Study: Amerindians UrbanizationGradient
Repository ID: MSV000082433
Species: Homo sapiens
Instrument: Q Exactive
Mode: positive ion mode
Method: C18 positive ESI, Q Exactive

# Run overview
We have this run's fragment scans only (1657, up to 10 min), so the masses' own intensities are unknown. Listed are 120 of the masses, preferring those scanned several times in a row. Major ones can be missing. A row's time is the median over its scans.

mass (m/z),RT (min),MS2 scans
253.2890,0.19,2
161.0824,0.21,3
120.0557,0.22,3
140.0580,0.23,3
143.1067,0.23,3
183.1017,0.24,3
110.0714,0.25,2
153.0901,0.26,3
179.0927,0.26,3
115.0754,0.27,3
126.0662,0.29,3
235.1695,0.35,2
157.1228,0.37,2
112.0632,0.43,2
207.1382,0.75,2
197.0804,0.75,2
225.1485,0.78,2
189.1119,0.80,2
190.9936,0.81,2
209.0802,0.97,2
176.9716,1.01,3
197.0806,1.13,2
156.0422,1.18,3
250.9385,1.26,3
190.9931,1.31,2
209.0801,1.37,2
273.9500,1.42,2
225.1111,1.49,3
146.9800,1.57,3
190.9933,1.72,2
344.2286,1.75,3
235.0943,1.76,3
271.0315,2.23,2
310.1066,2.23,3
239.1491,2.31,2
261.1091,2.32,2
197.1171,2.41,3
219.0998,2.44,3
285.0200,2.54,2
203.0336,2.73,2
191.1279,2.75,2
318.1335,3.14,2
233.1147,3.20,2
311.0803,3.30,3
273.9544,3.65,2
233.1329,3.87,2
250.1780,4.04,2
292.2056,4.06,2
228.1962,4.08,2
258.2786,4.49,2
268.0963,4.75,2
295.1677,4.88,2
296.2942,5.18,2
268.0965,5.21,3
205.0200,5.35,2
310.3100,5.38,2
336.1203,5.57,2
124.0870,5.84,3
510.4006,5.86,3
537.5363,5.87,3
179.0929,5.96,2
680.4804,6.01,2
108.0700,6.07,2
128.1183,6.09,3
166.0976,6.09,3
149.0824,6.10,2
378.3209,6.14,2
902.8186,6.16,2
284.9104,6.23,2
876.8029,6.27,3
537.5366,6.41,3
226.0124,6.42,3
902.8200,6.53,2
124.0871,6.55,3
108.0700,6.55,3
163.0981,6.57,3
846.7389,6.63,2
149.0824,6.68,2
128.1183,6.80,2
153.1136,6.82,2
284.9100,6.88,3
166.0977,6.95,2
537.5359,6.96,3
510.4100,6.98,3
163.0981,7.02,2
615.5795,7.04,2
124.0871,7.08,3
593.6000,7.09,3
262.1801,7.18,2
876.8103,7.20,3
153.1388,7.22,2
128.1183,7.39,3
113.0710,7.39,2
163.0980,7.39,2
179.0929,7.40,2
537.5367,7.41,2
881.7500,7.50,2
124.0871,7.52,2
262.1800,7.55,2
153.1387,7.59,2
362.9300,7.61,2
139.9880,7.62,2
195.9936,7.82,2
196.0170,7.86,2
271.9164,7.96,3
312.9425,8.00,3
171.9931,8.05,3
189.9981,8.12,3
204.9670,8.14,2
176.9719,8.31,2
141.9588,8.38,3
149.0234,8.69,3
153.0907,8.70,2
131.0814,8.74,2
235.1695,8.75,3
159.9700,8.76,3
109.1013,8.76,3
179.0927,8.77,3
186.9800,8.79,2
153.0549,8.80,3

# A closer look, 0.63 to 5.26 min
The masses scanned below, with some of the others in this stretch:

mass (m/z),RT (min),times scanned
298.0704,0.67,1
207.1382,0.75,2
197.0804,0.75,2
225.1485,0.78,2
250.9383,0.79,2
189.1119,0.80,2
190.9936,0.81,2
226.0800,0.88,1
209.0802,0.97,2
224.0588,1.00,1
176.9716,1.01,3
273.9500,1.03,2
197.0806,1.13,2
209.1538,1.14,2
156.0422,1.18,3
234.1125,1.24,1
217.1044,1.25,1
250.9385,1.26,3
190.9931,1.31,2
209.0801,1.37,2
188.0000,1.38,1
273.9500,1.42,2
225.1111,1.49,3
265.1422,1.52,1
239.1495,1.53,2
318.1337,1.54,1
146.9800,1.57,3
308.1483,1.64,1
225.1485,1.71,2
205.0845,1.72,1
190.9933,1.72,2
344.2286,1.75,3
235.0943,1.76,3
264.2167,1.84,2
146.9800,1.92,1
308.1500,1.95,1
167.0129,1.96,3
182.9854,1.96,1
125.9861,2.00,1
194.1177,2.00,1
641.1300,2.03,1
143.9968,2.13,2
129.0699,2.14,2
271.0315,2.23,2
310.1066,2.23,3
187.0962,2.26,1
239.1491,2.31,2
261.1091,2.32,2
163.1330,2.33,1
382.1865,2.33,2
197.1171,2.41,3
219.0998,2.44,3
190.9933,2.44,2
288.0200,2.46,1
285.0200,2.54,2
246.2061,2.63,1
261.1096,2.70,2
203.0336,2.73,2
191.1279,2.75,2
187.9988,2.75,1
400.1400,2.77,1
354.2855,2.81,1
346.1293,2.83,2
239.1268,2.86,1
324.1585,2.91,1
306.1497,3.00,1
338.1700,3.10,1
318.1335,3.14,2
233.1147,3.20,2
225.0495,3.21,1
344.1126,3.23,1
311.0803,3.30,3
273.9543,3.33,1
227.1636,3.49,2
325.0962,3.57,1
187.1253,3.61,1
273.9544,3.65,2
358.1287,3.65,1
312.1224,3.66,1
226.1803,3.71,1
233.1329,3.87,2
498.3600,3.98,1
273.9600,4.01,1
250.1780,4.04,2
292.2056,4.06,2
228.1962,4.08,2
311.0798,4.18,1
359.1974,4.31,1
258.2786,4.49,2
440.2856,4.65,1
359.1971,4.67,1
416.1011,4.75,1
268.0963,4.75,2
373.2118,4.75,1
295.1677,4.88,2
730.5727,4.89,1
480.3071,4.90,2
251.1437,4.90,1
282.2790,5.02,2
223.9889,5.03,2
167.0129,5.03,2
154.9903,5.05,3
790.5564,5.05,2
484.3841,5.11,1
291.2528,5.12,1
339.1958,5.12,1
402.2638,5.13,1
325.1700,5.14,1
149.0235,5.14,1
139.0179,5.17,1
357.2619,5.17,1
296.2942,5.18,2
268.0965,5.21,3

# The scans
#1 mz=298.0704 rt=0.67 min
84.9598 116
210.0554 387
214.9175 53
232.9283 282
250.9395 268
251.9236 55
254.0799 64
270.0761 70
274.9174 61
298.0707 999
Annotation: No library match. No formula scored well. Precursor loses CO to 270.0761, CO2 to 254.0799.

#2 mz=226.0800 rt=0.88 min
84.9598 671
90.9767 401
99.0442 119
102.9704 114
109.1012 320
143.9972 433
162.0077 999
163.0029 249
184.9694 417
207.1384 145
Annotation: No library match. No formula scored well.

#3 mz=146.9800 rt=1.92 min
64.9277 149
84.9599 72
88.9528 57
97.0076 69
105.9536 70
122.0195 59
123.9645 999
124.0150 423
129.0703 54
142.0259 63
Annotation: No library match. No formula scored well.

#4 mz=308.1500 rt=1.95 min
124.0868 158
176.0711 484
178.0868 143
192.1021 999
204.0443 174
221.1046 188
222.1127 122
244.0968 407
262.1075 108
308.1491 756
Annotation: Ion formula probably C16H22NO5+.
Peak formulas, by exact mass: 176.0711 C10H10NO2+ (C6H12O3 lost) | 178.0868 C10H12NO2+ (C6H10O3 lost) | 192.1021 C11H14NO2+ (C5H8O3 lost) | 221.1046 C12H15NO3+• | 222.1127 C12H16NO3+ (C4H6O2 lost) | 244.0968 C14H14NO3+ | 262.1075 C14H16NO4+ (C2H6O lost) | 308.1491 C16H22NO5+ precursor

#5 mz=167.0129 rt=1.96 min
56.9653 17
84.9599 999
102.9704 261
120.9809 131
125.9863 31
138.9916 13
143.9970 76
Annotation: Likely inorganic or metal-containing ion.

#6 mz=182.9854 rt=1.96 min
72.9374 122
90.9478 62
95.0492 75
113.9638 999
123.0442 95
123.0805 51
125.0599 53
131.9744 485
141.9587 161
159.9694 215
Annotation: Likely inorganic or metal-containing ion.

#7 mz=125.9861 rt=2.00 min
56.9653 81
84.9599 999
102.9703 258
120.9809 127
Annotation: Likely calcium adduct ion: CaC3H4NO2+.

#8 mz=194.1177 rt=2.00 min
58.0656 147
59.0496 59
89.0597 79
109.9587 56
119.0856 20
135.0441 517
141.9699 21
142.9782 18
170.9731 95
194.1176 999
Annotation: Tentatively (4-carboxyphenyl)methyl-trimethylazanium, C[N+](C)(C)Cc1ccc(C(=O)O)cc1 (C11H16NO2, [M]+).
Peak formulas, by exact mass: 58.0656 C3H8N+ (C8H8O2 lost) | 59.0496 C3H7O+ (C8H9NO lost) | 135.0441 C8H7O2+ (C3H9N lost) | 194.1176 C11H16NO2+ precursor
Chance of each structure for C11H16NO2 [M]+: (4-carboxyphenyl)methyl-trimethylazanium, C[N+](C)(C)Cc1ccc(C(=O)O)cc1 0.53 | (3-carboxyphenyl)methyl-trimethylazanium, C[N+](C)(C)Cc1cccc(C(=O)O)c1 0.06 | other 0.41

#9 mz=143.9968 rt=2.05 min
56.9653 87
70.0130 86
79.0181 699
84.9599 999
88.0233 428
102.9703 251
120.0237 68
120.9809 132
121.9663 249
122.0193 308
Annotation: Likely inorganic or metal-containing ion. A better scan would help confirm this.

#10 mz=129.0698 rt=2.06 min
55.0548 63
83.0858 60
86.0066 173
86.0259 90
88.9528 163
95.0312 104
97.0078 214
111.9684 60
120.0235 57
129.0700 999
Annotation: Ion formula probably C10H9+.

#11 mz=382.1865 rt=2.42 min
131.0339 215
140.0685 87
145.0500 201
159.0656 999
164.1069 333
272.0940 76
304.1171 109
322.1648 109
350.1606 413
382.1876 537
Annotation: Ion formula probably C19H28NO7+. A better scan would help confirm this.
Peak formulas, by exact mass: 131.0339 C5H7O4+ | 145.0500 C6H9O4+ | 159.0656 C7H11O4+ | 164.1069 C10H14NO+ | 304.1171 C16H18NO5+ | 322.1648 C17H24NO5+ (C2H4O2 lost) | 350.1606 C18H24NO6+ (CH4O lost) | 382.1876 C19H28NO7+ precursor

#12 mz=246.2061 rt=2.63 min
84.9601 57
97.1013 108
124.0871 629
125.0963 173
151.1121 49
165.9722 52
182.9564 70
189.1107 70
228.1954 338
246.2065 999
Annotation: Ion formula probably C13H28NO3+. A better scan would help confirm this.

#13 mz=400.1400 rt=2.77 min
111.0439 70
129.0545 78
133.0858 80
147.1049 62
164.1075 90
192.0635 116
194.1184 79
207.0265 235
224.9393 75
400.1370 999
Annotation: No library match. Formula candidates: C18H26NO7S+ 0.15. Small ions: 164.1075 C10H14NO+.

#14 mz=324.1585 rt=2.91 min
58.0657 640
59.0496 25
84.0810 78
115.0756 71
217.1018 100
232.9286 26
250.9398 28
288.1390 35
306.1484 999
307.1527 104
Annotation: C20H22NO3+; most likely C20H21NO3 as [M+H]+. No structure assigned.
Peak formulas, by exact mass: 58.0657 C3H8N+ | 84.0810 C5H10N+ | 115.0756 C6H11O2+ | 217.1018 C17H13+ (C3H9NO3 lost) | 306.1484 C20H20NO2+ (H2O lost)

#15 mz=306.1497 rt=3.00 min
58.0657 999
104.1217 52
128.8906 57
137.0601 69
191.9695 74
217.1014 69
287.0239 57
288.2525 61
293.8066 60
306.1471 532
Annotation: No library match. Formula candidates: C20H20NO2+ 0.49. Small ions: 58.0657 C3H8N+.

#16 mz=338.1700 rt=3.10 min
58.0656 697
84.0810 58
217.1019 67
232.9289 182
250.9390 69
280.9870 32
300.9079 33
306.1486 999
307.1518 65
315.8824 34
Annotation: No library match. No formula scored well. Small ions: 84.0810 C5H10N+, 58.0656 C3H8N+.

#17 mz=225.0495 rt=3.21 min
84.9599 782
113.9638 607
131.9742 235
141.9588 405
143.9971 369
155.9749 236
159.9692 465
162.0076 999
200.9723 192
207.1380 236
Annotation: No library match. No formula scored well.

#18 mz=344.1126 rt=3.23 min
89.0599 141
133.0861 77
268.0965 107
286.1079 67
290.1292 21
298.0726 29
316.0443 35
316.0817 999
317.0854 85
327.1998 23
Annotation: C18H18NO6+; most likely C18H17NO6 as [M+H]+. No structure assigned.
Peak formulas, by exact mass: 89.0599 C4H9O2+ | 268.0965 C16H14NO3+ (C2H4O3 lost) | 286.1079 C16H16NO4+ (C2H2O2 lost) | 316.0817 C16H14NO6+ (C2H4 lost)

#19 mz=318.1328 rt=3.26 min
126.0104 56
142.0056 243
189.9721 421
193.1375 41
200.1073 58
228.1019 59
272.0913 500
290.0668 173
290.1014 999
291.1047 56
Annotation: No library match. No formula scored well. Precursor loses C2H4 to 290.1014, C2H6O to 272.0913.

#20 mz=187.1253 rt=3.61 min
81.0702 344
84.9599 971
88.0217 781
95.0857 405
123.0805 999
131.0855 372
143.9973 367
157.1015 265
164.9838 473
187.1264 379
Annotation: Ion formula probably C9H19N2S+. The call may need more than this one scan. Much of the strong signal is not assigned to this ion.

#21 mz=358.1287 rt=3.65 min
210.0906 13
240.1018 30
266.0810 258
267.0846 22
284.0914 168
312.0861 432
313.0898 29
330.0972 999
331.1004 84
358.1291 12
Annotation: C19H20NO6+; most likely C19H19NO6 as [M+H]+. No structure assigned.
Peak formulas, by exact mass: 266.0810 C16H12NO3+ (C3H8O3 lost) | 284.0914 C16H14NO4+ (C3H6O2 lost) | 312.0861 C17H14NO5+ (C2H6O lost) | 330.0972 C17H16NO6+ (C2H4 lost) | 358.1291 C19H20NO6+ precursor
Chance of each structure for C19H19NO6 [M+H]+: CCOC(=O)c1cn2c(cc1=O)-c1cc3c(cc1CC2)OCC(O)CO3 0.10 | other 0.90

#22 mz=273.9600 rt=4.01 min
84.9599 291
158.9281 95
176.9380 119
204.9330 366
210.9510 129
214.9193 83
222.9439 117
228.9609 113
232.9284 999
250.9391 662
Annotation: Likely inorganic or metal-containing ion.

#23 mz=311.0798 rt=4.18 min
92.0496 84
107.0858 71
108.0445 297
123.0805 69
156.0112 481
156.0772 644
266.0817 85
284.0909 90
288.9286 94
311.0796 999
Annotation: Tentatively Sulfadimethoxine, COc1cc(NS(=O)(=O)c2ccc(N)cc2)nc(OC)n1 (C12H14N4O4S, [M+H]+). Likely class: Benzene and substituted derivatives.
Peak formulas, by exact mass: 92.0496 C6H6N+ | 107.0858 C8H11+ | 108.0445 C6H6NO+ | 123.0805 C8H11O+ (C4H4N4O3S lost) | 156.0112 C6H6NO2S+ (C6H9N3O2 lost) | 156.0772 C6H10N3O2+ (C6H5NO2S lost) | 311.0796 C12H15N4O4S+ precursor
Chance of each structure for C12H14N4O4S [M+H]+: Sulfadimethoxine, COc1cc(NS(=O)(=O)c2ccc(N)cc2)nc(OC)n1 0.52 | sulphamoprine, COc1cc(OC)nc(NS(=O)(=O)c2ccc(N)cc2)n1 0.15 | Sulfadoxine, COc1ncnc(NS(=O)(=O)c2ccc(N)cc2)c1OC 0.08 | other 0.25

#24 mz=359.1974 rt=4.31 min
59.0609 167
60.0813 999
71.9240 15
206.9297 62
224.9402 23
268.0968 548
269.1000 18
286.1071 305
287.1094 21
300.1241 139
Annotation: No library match. Formula candidates: C20H27N2O4+ 0.32. Precursor loses C3H9N to 300.1241. Small ions: 60.0813 C3H10N+, 59.0609 C2H7N2+.

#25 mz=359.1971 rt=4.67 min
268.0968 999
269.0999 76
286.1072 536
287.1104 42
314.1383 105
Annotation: Ion formula probably C20H27N2O4+. Much of the strong signal is not assigned to this ion.

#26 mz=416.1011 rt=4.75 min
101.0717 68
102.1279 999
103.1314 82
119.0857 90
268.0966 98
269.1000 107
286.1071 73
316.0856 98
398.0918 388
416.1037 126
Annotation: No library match. Formula candidates: C20H19ClN3O5+ 0.43. Precursor loses H2O to 398.0918. Small ions: 119.0857 C9H11+, 102.1279 C6H16N+, 101.0717 C4H9N2O+.

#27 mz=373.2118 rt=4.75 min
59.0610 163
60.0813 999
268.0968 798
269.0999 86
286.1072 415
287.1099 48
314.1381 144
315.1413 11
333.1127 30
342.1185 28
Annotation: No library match. Formula candidates: C21H29N2O4+ 0.43. Precursor loses C3H9N to 314.1381. Small ions: 60.0813 C3H10N+, 59.0610 C2H7N2+.

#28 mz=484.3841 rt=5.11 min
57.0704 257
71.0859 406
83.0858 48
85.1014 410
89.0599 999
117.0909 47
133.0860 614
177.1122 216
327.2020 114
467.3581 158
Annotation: [M+NH4]+ of C24H50O8; a weak lead is CCCCCCCCCCOCCOCCOCCOCCOCCOCCOCCO or something close to it.
Peak formulas, by exact mass: 57.0704 C4H9+ | 71.0859 C5H11+ | 83.0858 C6H11+ | 85.1014 C6H13+ | 89.0599 C4H9O2+ | 117.0909 C6H13O2+ | 133.0860 C6H13O3+ | 177.1122 C8H17O4+ | 327.2020 C14H31O8+ (C10H23N lost) | 467.3581 C24H51O8+ (NH3 lost)

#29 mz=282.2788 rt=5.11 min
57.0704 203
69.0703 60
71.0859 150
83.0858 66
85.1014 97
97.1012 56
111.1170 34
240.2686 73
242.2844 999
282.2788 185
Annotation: Ion formula probably C18H36NO+.
Peak formulas, by exact mass: 57.0704 C4H9+ | 69.0703 C5H9+ | 71.0859 C5H11+ | 83.0858 C6H11+ (C12H25NO lost) | 85.1014 C6H13+ (C12H23NO lost) | 97.1012 C7H13+ (C11H23NO lost) | 240.2686 C16H34N+ (C2H2O lost) | 282.2788 C18H36NO+ precursor
Chance of each structure for C18H37NO2 [M+H-H2O]+: N-[(2S,3R)-3-hydroxyhexadecan-2-yl]acetamide, CCCCCCCCCCCCCC(O)C(C)NC(C)=O 0.08 | N-(16-hydroxyhexadecyl)acetamide, CC(=O)NCCCCCCCCCCCCCCCCO 0.05 | N-(1-hydroxyhexadecan-2-yl)acetamide, CCCCCCCCCCCCCCC(CO)NC(C)=O 0.03 | other 0.84

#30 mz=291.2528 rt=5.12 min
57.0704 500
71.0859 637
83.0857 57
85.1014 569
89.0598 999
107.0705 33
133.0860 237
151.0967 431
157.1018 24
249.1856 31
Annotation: [M+H]+ of C16H34O4; a weak lead is 2-[2-(2-decoxyethoxy)ethoxy]ethanol, CCCCCCCCCCOCCOCCOCCO or something close to it.
Peak formulas, by exact mass: 57.0704 C4H9+ | 71.0859 C5H11+ | 83.0857 C6H11+ | 85.1014 C6H13+ | 151.0967 C6H15O4+ (C10H20 lost)

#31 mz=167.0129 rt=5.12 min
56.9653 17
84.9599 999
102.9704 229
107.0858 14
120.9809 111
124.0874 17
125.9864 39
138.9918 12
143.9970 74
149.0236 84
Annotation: Likely calcium adduct ion: CaC5H7N2O2+.

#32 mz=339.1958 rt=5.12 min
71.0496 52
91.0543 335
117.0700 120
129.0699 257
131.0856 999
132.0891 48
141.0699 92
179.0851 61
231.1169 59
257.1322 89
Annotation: C22H27O3+; most likely C22H26O3 as [M+H]+. No structure assigned.
Peak formulas, by exact mass: 71.0496 C4H7O+ | 91.0543 C7H7+ | 117.0700 C9H9+ | 129.0699 C10H9+ | 131.0856 C10H11+ | 141.0699 C11H9+ (C11H18O3 lost) | 179.0851 C14H11+ (C8H16O3 lost) | 257.1322 C20H17+

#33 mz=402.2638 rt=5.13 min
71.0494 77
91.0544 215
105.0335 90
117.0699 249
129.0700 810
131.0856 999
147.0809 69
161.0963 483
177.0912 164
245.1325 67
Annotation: The ion is C24H36NO4+. A better scan would help confirm this.
Peak formulas, by exact mass: 71.0494 C4H7O+ | 91.0544 C7H7+ | 105.0335 C7H5O+ | 117.0699 C9H9+ | 129.0700 C10H9+ | 131.0856 C10H11+ | 147.0809 C10H11O+ | 161.0963 C11H13O+ | 177.0912 C11H13O2+

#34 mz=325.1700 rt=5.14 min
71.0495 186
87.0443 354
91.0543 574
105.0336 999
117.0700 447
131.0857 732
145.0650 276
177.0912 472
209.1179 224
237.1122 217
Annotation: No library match. No formula scored well. Small ions: 131.0857 C10H11+, 117.0700 C9H9+, 91.0543 C7H7+, 87.0443 C4H7O2+, 71.0495 C4H7O+. Possible markers: 91.0543 (benzyl or tropylium).

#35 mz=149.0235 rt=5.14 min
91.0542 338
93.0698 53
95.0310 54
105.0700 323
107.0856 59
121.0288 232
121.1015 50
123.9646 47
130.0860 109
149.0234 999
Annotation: The ion is C8H5O3+.

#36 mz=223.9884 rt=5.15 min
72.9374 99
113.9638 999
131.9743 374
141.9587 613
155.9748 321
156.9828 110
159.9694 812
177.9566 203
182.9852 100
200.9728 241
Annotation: Likely inorganic or metal-containing ion.

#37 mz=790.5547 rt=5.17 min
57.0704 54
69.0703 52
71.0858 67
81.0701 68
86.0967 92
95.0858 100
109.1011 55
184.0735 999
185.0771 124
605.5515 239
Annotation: C42H81NO10P+; most likely C42H80NO10P as [M+H]+. No structure assigned.
Peak formulas, by exact mass: 57.0704 C4H9+ | 69.0703 C5H9+ | 71.0858 C5H11+ | 81.0701 C6H9+ | 86.0967 C5H12N+ | 95.0858 C7H11+ | 109.1011 C8H13+ | 184.0735 C5H15NO4P+ | 605.5515 C39H73O4+ (C3H8NO6P lost)

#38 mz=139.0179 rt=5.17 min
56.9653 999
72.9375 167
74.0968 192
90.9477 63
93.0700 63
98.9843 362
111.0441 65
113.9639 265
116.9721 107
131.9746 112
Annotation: Likely calcium adduct ion: CaC4H7N2O+. A better scan would help confirm this.

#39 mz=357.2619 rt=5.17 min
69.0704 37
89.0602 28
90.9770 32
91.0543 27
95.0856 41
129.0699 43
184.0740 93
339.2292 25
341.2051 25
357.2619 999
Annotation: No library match. Formula candidates: C20H37O5+ 0.14. Small ions: 129.0699 C10H9+, 95.0856 C7H11+, 91.0543 C7H7+, 89.0602 C4H9O2+, 69.0704 C5H9+. Possible markers: 91.0543 (benzyl or tropylium), 89.0602 (polyethylene glycol unit).

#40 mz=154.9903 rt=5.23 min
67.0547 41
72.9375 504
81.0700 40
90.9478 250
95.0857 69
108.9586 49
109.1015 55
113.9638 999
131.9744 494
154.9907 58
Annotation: Likely inorganic or metal-containing ion.

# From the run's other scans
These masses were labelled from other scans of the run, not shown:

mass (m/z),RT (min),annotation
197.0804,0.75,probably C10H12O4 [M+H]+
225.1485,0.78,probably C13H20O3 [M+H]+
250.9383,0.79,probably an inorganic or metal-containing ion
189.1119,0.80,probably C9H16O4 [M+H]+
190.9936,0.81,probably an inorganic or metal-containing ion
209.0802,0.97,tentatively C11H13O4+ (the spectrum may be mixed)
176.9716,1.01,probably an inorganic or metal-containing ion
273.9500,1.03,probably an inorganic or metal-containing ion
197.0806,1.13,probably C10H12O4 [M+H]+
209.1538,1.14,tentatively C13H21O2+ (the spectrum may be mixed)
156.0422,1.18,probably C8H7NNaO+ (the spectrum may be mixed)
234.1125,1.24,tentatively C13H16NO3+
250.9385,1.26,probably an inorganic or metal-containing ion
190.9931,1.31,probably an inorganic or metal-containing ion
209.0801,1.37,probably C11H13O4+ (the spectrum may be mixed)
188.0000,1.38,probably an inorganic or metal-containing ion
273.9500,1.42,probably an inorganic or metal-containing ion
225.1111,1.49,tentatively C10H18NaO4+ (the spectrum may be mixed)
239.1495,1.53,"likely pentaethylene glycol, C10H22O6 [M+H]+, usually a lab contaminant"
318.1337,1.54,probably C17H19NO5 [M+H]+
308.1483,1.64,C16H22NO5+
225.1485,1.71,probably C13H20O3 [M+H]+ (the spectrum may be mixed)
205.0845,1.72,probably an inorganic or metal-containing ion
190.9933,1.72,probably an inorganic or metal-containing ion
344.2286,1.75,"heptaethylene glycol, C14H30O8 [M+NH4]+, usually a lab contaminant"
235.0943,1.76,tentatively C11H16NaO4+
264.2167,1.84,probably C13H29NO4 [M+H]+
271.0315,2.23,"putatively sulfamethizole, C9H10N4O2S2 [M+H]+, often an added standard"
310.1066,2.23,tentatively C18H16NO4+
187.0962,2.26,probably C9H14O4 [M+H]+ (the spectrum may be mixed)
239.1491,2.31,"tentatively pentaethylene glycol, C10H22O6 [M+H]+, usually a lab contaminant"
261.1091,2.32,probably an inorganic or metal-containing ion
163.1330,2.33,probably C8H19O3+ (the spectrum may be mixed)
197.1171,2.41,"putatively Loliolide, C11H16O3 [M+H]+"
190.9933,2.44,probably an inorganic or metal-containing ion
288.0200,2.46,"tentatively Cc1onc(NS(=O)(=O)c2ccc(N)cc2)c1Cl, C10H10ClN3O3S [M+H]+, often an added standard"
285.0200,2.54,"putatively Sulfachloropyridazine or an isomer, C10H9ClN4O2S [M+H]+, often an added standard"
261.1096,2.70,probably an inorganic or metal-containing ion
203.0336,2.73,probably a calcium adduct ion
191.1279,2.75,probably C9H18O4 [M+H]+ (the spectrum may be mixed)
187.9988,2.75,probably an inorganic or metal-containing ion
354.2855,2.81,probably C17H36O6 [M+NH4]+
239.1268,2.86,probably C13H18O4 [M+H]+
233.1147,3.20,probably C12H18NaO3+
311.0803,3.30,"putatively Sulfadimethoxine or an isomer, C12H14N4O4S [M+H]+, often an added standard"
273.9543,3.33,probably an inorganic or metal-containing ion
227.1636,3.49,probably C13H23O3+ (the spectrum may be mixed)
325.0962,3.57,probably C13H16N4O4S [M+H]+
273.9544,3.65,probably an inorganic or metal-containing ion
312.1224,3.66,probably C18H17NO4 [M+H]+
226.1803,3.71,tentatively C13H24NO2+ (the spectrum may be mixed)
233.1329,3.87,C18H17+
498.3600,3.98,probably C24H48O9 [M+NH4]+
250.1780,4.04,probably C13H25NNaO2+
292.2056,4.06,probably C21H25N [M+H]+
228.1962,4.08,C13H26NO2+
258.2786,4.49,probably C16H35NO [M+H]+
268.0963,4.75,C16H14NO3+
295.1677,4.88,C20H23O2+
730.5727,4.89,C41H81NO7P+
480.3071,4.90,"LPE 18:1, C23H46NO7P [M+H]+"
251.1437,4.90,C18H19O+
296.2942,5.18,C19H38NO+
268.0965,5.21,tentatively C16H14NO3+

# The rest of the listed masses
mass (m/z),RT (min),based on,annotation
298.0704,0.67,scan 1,unknown
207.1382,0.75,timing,probably [M+H-H2O]+ of the molecule that gives 225.1485 (C13H20O3)
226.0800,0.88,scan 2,unknown
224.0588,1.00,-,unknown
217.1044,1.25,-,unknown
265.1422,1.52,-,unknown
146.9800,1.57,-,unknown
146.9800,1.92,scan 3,unknown
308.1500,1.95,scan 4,tentatively C16H22NO5+
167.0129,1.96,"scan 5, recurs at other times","probably an inorganic or metal-containing ion (perhaps background, or a peak's tail)"
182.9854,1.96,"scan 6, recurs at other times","probably an inorganic or metal-containing ion (perhaps background, or a peak's tail)"
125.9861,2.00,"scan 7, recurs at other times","probably a calcium adduct ion (perhaps background, or a peak's tail)"
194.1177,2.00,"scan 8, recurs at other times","tentatively (4-carboxyphenyl)methyl-trimethylazanium, C11H16NO2 [M]+, usually a lab contaminant (perhaps background, or a peak's tail)"
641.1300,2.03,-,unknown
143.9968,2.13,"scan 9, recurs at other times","probably an inorganic or metal-containing ion (perhaps background, or a peak's tail)"
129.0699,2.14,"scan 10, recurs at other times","tentatively C10H9+ (perhaps background, or a peak's tail)"
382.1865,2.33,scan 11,tentatively C19H28NO7+
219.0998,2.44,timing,probably [M+Na]+ of the molecule that gives 197.1171 (putatively Loliolide)
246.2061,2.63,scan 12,tentatively C13H28NO3+
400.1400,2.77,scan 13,unknown
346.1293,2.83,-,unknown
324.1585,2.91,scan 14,probably C20H21NO3 [M+H]+
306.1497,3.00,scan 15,unknown
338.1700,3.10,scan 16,unknown
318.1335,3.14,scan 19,unknown
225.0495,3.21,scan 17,unknown
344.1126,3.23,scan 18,probably C18H17NO6 [M+H]+
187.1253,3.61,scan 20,tentatively C9H19N2S+ (the spectrum may be mixed)
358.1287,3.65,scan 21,probably C19H19NO6 [M+H]+
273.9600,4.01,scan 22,probably an inorganic or metal-containing ion
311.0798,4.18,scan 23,"tentatively Sulfadimethoxine, C12H14N4O4S [M+H]+, often an added standard"
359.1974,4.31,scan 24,unknown
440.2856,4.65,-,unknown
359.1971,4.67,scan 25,tentatively C20H27N2O4+ (the spectrum may be mixed)
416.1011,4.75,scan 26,unknown
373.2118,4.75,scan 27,unknown
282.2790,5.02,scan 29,tentatively C18H36NO+
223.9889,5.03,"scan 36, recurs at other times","probably an inorganic or metal-containing ion (perhaps background, or a peak's tail)"
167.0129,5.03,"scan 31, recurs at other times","probably a calcium adduct ion (perhaps background, or a peak's tail)"
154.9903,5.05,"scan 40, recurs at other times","probably an inorganic or metal-containing ion (perhaps background, or a peak's tail)"
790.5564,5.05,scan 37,probably C42H80NO10P [M+H]+
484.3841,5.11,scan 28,"tentatively CCCCCCCCCCOCCOCCOCCOCCOCCOCCOCCO or an isomer, C24H50O8 [M+NH4]+, usually a lab contaminant"
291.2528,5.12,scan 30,"tentatively 2-[2-(2-decoxyethoxy)ethoxy]ethanol or an isomer, C16H34O4 [M+H]+, usually a lab contaminant"
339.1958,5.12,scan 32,probably C22H26O3 [M+H]+
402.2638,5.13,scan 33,probably C24H36NO4+
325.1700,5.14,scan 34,unknown
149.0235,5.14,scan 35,probably C8H5O3+
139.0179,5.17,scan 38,probably a calcium adduct ion
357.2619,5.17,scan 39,unknown

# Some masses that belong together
- At 0.78 min, 2 masses probably come from one molecule, C13H20O3: 225.1485 [M+H]+ and 207.1382 [M+H-H2O]+.
- At 2.41 min, 2 masses probably come from one molecule, putatively Loliolide (C11H16O3): 197.1171 [M+H]+ and 219.0998 [M+Na]+.